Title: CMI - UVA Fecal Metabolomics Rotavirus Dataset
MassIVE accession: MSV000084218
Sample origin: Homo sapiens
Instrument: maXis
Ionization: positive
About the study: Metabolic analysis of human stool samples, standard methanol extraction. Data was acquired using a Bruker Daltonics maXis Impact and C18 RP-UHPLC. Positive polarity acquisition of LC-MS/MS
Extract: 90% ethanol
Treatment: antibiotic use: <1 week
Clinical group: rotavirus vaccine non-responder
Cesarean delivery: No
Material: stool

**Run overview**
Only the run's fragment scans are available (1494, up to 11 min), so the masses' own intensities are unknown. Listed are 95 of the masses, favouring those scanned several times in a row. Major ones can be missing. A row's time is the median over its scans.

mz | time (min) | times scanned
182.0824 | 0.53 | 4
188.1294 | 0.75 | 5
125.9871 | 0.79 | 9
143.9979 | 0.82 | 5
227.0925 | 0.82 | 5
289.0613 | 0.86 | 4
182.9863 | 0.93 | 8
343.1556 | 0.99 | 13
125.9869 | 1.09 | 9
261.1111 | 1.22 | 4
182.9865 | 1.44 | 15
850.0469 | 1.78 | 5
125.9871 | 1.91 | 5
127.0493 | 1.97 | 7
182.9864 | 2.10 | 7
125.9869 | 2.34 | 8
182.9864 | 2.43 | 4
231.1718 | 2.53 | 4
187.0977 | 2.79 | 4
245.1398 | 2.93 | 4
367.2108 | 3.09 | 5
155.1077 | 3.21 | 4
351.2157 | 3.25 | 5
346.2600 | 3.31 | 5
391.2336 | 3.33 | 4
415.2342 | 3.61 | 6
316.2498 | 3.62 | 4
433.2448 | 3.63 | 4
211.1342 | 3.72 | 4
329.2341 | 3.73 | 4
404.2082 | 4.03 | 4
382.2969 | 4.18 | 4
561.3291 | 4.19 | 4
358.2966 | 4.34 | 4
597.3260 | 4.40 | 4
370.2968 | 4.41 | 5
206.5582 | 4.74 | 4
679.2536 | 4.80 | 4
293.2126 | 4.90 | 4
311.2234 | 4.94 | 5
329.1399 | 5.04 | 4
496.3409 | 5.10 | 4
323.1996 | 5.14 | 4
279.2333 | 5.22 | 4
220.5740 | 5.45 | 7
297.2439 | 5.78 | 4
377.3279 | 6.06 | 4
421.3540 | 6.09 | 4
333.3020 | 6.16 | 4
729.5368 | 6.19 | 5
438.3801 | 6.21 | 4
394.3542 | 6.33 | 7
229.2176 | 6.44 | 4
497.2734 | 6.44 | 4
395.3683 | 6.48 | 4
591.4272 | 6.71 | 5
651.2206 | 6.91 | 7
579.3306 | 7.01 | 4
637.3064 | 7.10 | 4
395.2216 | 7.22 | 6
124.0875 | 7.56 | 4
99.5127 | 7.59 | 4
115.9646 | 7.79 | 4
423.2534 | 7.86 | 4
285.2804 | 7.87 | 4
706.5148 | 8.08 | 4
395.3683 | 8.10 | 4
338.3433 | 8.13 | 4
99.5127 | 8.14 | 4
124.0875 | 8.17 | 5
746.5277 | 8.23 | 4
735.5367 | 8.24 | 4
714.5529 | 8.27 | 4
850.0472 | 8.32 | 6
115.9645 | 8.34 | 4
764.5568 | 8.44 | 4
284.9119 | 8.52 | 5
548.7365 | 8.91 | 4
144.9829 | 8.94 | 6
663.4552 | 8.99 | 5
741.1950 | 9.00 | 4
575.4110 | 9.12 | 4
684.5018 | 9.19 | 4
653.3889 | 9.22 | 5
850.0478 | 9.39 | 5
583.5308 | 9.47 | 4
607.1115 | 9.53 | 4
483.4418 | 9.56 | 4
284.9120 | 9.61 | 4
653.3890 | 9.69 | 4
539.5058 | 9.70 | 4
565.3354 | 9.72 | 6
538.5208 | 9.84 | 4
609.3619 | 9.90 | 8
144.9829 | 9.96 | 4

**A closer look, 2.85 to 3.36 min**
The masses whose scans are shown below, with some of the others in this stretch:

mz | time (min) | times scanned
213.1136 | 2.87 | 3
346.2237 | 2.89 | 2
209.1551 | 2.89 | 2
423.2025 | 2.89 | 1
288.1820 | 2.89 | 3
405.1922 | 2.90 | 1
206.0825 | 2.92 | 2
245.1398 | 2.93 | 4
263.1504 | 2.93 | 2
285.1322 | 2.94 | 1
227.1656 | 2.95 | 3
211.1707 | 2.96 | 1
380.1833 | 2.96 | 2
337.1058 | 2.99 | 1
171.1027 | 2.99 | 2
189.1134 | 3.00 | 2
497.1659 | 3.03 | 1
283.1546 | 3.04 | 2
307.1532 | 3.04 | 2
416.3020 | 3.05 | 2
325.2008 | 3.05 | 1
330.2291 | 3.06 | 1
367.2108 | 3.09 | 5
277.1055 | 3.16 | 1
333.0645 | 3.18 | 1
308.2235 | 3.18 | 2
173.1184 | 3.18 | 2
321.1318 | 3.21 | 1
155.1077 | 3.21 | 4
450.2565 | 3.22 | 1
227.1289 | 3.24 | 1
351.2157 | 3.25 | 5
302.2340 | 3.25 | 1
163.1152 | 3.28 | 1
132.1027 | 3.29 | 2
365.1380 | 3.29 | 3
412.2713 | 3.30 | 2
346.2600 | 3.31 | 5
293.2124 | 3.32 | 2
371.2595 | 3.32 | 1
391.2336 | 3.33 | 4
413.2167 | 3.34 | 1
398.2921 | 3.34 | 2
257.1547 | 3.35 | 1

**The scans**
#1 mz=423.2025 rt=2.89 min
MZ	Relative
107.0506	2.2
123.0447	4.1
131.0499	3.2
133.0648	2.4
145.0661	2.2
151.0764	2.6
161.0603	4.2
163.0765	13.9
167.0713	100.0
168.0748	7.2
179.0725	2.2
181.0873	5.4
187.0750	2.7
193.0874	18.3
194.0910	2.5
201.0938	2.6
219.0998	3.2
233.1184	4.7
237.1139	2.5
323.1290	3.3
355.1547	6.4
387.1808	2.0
[M+H]+ of C22H30O8; best candidate, uncertain: 5,5'-Dimethoxysecoisolariciresinol, COc1cc(CC(CO)C(CO)Cc2cc(OC)c(O)c(OC)c2)cc(OC)c1O. Likely class: Dibenzylbutane lignans.
Candidates for C22H30O8 [M+H]+, with the chance of each:
- 5,5'-Dimethoxysecoisolariciresinol, COc1cc(CC(CO)C(CO)Cc2cc(OC)c(O)c(OC)c2)cc(OC)c1O, p=0.55
- COc1cc(CC(O)C(O)CC(O)CCc2cc(OC)c(O)c(OC)c2)ccc1O, p=0.04
- something else, p=0.41
Peak assignments:
- 123.0447: C7H7O2+
- 161.0603: C10H9O2+
- 163.0765: C10H11O2+
- 167.0713: C9H11O3+
- 181.0873: C10H13O3+
- 193.0874: C11H13O3+
- 233.1184: C14H17O3+
- 355.1547: C21H23O5+

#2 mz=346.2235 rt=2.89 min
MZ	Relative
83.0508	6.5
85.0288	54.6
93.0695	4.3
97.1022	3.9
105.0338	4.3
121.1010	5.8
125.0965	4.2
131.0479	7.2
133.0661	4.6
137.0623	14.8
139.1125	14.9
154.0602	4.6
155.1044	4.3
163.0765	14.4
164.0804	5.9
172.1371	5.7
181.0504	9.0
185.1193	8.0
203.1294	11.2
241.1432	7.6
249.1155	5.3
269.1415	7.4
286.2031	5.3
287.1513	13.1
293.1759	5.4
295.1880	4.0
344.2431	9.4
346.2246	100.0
Lipid: CAR 10:1;O2 (C17H31NO6, [M+H]+).
Peak assignments:
- 85.0288: C4H5O2+
- 93.0695: C7H9+
- 97.1022: C7H13+
- 105.0338: C7H5O+
- 121.1010: C9H13+
- 125.0965: C8H13O+
- 133.0661: C9H9O+
- 139.1125: C9H15O+
- 163.0765: C10H11O2+
- 181.0504: C9H9O4+
- 203.1294: C10H19O4+
- 241.1432: C13H21O4+
- 286.2031: C15H28NO4+ (C2H4O2 lost)
- 287.1513: C14H23O6+ (C3H9N lost)
- 293.1759: C17H25O4+ (2 H2O + NH3 lost)
- 346.2246: C17H32NO6+ (precursor)

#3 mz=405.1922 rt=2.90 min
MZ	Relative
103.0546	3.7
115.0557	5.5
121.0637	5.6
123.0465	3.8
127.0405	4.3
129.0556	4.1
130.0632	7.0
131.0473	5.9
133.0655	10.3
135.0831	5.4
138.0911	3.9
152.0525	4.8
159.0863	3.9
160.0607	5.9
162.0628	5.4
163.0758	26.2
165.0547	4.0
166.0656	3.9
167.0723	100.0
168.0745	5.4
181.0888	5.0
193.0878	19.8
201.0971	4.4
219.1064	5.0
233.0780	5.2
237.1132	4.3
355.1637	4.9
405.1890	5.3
Comes out with scan 1, and the two masses fit one molecule, C22H30O8, as [M+H]+ there and [M+H-H2O]+ here. That would make the ion C22H29O7+.

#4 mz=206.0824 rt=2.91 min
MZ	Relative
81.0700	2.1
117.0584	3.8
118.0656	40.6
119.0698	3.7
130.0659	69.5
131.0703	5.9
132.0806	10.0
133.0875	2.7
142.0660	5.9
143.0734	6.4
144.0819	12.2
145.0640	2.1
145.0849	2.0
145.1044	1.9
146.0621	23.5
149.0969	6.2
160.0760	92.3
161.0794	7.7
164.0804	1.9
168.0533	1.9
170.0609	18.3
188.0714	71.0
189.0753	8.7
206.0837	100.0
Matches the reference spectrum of Indolelactic acid. Formula C11H11NO3, ion [M+H]+, structure O=C(O)C(O)Cc1c[nH]c2ccccc12. Belongs to Indoles and derivatives.
Peak assignments:
- 118.0656: C8H8N+ (piece *c1c[nH]c2ccccc12)
- 130.0659: C9H8N+ indolylmethyl (quinolinium)
- 132.0806: C9H10N+ (piece *Cc1c[nH]c2ccccc12)
- 142.0660: C10H8N+ (CH2O2 + H2O lost)
- 144.0819: C10H10N+ (CH2O3 lost)
- 160.0760: C10H10NO+ (CH2O2 lost)
- 170.0609: C11H8NO+ (2 H2O lost)
- 188.0714: C11H10NO2+ (H2O lost)
- 206.0837: C11H12NO3+ (precursor)

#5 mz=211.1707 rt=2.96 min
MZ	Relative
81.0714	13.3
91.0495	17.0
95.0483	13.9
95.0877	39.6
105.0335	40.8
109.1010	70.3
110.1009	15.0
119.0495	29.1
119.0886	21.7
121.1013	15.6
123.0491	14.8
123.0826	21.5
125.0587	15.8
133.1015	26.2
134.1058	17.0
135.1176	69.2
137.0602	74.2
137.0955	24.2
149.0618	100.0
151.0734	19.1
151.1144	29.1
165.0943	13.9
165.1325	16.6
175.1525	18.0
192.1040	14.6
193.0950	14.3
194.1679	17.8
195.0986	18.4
Composition C13H23O2+; not identified further. Some main peaks are unassigned, so the spectrum may be mixed.

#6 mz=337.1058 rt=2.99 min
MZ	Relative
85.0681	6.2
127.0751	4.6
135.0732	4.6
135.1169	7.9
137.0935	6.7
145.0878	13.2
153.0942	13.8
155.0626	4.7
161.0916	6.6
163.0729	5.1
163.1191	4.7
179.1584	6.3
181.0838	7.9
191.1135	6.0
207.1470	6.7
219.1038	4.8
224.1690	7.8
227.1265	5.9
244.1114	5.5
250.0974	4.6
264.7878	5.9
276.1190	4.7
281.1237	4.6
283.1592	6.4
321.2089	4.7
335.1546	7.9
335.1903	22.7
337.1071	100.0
By mass alone: 135.1169 C10H15+.

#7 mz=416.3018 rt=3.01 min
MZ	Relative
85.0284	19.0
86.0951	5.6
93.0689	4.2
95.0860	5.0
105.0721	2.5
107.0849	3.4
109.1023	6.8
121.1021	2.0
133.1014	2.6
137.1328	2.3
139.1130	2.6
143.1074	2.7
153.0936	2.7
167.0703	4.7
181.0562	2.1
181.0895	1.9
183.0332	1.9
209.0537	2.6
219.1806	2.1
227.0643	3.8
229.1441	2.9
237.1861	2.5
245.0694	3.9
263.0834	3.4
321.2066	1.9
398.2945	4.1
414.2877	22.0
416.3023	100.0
Best ion formula, uncertain: C22H42NO6+.

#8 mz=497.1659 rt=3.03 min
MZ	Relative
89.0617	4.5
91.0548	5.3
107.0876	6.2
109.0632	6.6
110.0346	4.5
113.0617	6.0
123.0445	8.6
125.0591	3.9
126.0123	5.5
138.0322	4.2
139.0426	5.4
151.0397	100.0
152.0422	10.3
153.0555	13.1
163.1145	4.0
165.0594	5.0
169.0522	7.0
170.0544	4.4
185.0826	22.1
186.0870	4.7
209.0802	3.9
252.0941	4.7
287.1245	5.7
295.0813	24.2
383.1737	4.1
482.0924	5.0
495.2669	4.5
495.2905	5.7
Best ion formula, uncertain: C23H29O12+.
Candidates for C23H28O12 [M+H]+, with the chance of each:
- COc1cc(C(=O)OCC2OC(Oc3cc(OC)c(OC)c(OC)c3)C(O)C(O)C2O)ccc1O, p=0.14
- something else, p=0.86
Peak assignments:
- 91.0548: C7H7+
- 123.0445: C7H7O2+
- 151.0397: C8H7O3+
- 153.0555: C8H9O3+
- 185.0826: C9H13O4+
- 295.0813: C14H15O7+
- 383.1737: C19H27O8+

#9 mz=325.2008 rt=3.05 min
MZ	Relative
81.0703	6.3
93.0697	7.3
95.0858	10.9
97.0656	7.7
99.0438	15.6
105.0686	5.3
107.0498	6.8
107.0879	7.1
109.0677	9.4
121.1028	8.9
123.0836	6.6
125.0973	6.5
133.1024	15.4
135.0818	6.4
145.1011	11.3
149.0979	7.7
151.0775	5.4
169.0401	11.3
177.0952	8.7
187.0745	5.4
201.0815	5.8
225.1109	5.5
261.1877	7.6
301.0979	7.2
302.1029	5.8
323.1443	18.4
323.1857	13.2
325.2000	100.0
Best ion formula, uncertain: C18H29O5+. This spectrum alone may not be enough to confirm it.

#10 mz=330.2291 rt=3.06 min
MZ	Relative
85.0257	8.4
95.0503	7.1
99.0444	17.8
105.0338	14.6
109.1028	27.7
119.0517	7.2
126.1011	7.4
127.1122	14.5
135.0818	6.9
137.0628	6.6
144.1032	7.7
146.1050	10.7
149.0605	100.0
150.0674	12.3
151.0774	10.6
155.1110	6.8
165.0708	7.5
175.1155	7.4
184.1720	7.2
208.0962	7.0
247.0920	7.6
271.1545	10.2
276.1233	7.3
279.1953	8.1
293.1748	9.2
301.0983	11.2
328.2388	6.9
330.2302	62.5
Best ion formula, uncertain: C17H32NO5+.
Peak assignments:
- 95.0503: C6H7O+
- 99.0444: C5H7O2+
- 105.0338: C7H5O+
- 127.1122: C8H15O+
- 135.0818: C9H11O+
- 144.1032: C7H14NO2+
- 149.0605: C9H9O2+
- 150.0674: C9H10O2+•
- 165.0708: C13H9+
- 271.1545: C14H23O5+ (C3H9N lost)
- 330.2302: C17H32NO5+ (precursor)

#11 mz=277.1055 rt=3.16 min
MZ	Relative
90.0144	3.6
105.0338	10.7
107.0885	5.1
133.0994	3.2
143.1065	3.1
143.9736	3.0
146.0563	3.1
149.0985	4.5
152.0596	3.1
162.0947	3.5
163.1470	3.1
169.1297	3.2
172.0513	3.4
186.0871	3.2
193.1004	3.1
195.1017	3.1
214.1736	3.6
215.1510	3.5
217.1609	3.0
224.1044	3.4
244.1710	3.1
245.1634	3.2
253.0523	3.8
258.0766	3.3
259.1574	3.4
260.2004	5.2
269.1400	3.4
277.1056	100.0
Not annotated.

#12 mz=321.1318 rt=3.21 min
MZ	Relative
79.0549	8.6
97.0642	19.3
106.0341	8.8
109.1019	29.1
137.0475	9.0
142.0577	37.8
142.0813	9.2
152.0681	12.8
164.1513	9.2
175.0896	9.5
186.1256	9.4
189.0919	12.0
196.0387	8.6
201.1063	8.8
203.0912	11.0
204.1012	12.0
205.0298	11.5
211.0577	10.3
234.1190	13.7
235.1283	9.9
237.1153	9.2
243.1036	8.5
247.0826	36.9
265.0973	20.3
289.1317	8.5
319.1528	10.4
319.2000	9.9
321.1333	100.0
By mass alone: 109.1019 C8H13+, 79.0549 C6H7+.

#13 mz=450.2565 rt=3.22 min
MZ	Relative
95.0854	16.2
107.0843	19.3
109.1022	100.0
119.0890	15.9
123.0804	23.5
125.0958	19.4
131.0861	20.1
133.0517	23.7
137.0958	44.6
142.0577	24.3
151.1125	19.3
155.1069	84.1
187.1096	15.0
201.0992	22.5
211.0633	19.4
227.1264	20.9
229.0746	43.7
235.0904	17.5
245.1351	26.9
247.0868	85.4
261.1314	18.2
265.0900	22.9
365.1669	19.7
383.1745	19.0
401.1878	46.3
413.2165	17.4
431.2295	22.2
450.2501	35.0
By mass alone: 131.0861 C10H11+, 109.1022 C8H13+, 95.0854 C7H11+.

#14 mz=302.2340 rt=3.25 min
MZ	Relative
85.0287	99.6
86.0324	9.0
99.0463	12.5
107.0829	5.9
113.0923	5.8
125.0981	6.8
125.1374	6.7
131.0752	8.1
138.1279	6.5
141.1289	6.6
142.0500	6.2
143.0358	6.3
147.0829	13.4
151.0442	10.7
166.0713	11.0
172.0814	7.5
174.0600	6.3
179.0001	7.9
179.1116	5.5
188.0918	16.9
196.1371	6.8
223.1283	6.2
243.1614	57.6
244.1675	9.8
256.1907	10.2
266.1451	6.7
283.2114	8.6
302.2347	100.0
Likely the lipid CAR 9:0 (C16H31NO4, [M+H]+).
Peak assignments:
- 85.0287: C4H5O2+
- 138.1279: C9H16N+
- 141.1289: C9H17O+
- 142.0500: C6H8NO3+
- 188.0918: C8H14NO4+
- 243.1614: C13H23O4+ (C3H9N lost)
- 256.1907: C14H26NO3+ (C2H6O lost)
- 302.2347: C16H32NO4+ (precursor)

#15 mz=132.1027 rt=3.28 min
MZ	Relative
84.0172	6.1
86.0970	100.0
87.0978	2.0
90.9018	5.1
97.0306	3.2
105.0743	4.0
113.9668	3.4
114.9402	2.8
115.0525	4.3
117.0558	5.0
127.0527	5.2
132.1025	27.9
Tentatively Leucine, CC(C)CC(N)C(=O)O or a related isomer (C6H13NO2, [M+H]+). Likely class: Carboxylic acids and derivatives. A better scan would help confirm this.
Peak assignments:
- 86.0970: C5H12N+ (CH2O2 lost)
- 132.1025: C6H14NO2+ (precursor)

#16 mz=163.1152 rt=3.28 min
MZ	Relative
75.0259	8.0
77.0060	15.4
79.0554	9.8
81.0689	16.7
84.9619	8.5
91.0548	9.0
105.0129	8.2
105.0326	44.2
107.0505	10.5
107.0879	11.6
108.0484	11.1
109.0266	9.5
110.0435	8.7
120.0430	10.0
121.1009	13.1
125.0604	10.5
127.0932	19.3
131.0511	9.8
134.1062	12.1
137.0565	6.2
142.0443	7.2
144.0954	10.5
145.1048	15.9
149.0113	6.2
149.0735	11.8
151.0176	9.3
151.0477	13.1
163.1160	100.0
Losses from the precursor: H2O to 145.1048, 2 H2O to 127.0932.

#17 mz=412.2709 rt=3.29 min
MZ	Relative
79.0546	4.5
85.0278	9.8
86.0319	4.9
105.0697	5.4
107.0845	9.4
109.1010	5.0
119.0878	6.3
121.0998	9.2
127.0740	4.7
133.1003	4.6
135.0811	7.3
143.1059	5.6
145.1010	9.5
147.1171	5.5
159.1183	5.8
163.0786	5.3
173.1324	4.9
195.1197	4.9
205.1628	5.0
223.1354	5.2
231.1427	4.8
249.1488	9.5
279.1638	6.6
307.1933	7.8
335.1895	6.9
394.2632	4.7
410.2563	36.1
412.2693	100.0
Best ion formula, uncertain: C22H38NO6+.

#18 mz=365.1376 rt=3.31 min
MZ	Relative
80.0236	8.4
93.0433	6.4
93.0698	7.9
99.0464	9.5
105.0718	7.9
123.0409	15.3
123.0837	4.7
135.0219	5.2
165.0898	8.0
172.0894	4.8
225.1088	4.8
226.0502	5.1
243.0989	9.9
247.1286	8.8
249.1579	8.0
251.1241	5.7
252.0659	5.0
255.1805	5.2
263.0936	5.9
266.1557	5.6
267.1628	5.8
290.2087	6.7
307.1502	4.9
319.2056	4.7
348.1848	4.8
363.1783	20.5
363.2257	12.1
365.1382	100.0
Best ion formula, uncertain: C20H22NaO5+.

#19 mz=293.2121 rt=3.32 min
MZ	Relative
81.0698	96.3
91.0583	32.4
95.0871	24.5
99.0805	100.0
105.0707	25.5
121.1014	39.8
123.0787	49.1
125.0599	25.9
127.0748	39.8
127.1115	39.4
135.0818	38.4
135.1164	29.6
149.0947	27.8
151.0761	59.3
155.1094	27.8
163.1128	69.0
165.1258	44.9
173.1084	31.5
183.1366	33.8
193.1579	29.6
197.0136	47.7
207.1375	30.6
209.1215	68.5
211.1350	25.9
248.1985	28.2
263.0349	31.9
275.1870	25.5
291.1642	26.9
Best ion formula, uncertain: C18H29O3+.

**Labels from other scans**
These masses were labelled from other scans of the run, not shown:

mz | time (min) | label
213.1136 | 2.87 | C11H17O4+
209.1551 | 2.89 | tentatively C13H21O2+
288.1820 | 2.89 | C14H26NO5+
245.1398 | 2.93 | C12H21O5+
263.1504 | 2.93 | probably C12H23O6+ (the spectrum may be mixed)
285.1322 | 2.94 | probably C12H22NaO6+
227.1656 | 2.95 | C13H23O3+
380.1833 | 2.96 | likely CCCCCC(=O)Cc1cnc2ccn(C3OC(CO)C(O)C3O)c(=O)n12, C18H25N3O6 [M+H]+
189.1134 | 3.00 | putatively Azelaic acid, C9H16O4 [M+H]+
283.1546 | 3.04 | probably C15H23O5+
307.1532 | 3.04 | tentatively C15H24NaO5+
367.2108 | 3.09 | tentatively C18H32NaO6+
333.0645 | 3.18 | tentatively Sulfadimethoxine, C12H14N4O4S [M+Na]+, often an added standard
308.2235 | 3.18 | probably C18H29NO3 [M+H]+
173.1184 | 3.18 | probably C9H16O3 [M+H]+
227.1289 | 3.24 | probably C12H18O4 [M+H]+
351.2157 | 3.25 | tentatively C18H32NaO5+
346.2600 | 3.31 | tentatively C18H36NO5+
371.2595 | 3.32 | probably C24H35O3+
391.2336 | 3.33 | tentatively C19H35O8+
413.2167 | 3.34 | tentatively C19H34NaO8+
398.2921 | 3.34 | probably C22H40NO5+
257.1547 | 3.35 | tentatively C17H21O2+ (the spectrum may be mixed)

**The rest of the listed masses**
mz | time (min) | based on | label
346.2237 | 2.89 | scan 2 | CAR 10:1;O2, C17H31NO6 [M+H]+
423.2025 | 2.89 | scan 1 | tentatively 5,5'-Dimethoxysecoisolariciresinol, C22H30O8 [M+H]+
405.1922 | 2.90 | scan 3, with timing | probably [M+H-H2O]+ of the molecule that gives 423.2025 (tentatively 5,5'-Dimethoxysecoisolariciresinol)
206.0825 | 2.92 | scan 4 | putatively Indolelactic acid, C11H11NO3 [M+H]+
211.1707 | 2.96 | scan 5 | probably C13H23O2+ (the spectrum may be mixed)
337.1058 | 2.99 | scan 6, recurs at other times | no label (perhaps background, or a peak's tail)
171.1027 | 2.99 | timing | probably [M+H-H2O]+ of the molecule that gives 189.1134 (putatively Azelaic acid)
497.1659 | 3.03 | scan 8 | tentatively C23H29O12+
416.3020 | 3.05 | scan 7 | tentatively C22H42NO6+
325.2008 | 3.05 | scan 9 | tentatively C18H29O5+
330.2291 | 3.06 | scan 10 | tentatively C17H32NO5+
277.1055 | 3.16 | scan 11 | no label
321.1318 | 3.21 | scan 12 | no label
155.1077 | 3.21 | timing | probably [M+H-H2O]+ of the molecule that gives 173.1184 (C9H16O3)
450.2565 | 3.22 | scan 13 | no label
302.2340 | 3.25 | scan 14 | likely CAR 9:0, C16H31NO4 [M+H]+
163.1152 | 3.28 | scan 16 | no label
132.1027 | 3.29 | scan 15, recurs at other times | tentatively Leucine or an isomer, C6H13NO2 [M+H]+ (perhaps background, or a peak's tail)
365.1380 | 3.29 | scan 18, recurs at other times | tentatively C20H22NaO5+ (perhaps background, or a peak's tail)
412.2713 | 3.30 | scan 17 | tentatively C22H38NO6+
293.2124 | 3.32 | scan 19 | tentatively C18H29O3+

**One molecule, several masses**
- At 2.89 min, 2 masses probably come from one molecule, tentatively 5,5'-Dimethoxysecoisolariciresinol (C22H30O8): 423.2025 [M+H]+ and 405.1922 [M+H-H2O]+.
- At 3.00 min, 2 masses probably come from one molecule, putatively Azelaic acid (C9H16O4): 189.1134 [M+H]+ and 171.1027 [M+H-H2O]+.
- At 3.18 min, 2 masses probably come from one molecule, C9H16O3: 173.1184 [M+H]+ and 155.1077 [M+H-H2O]+.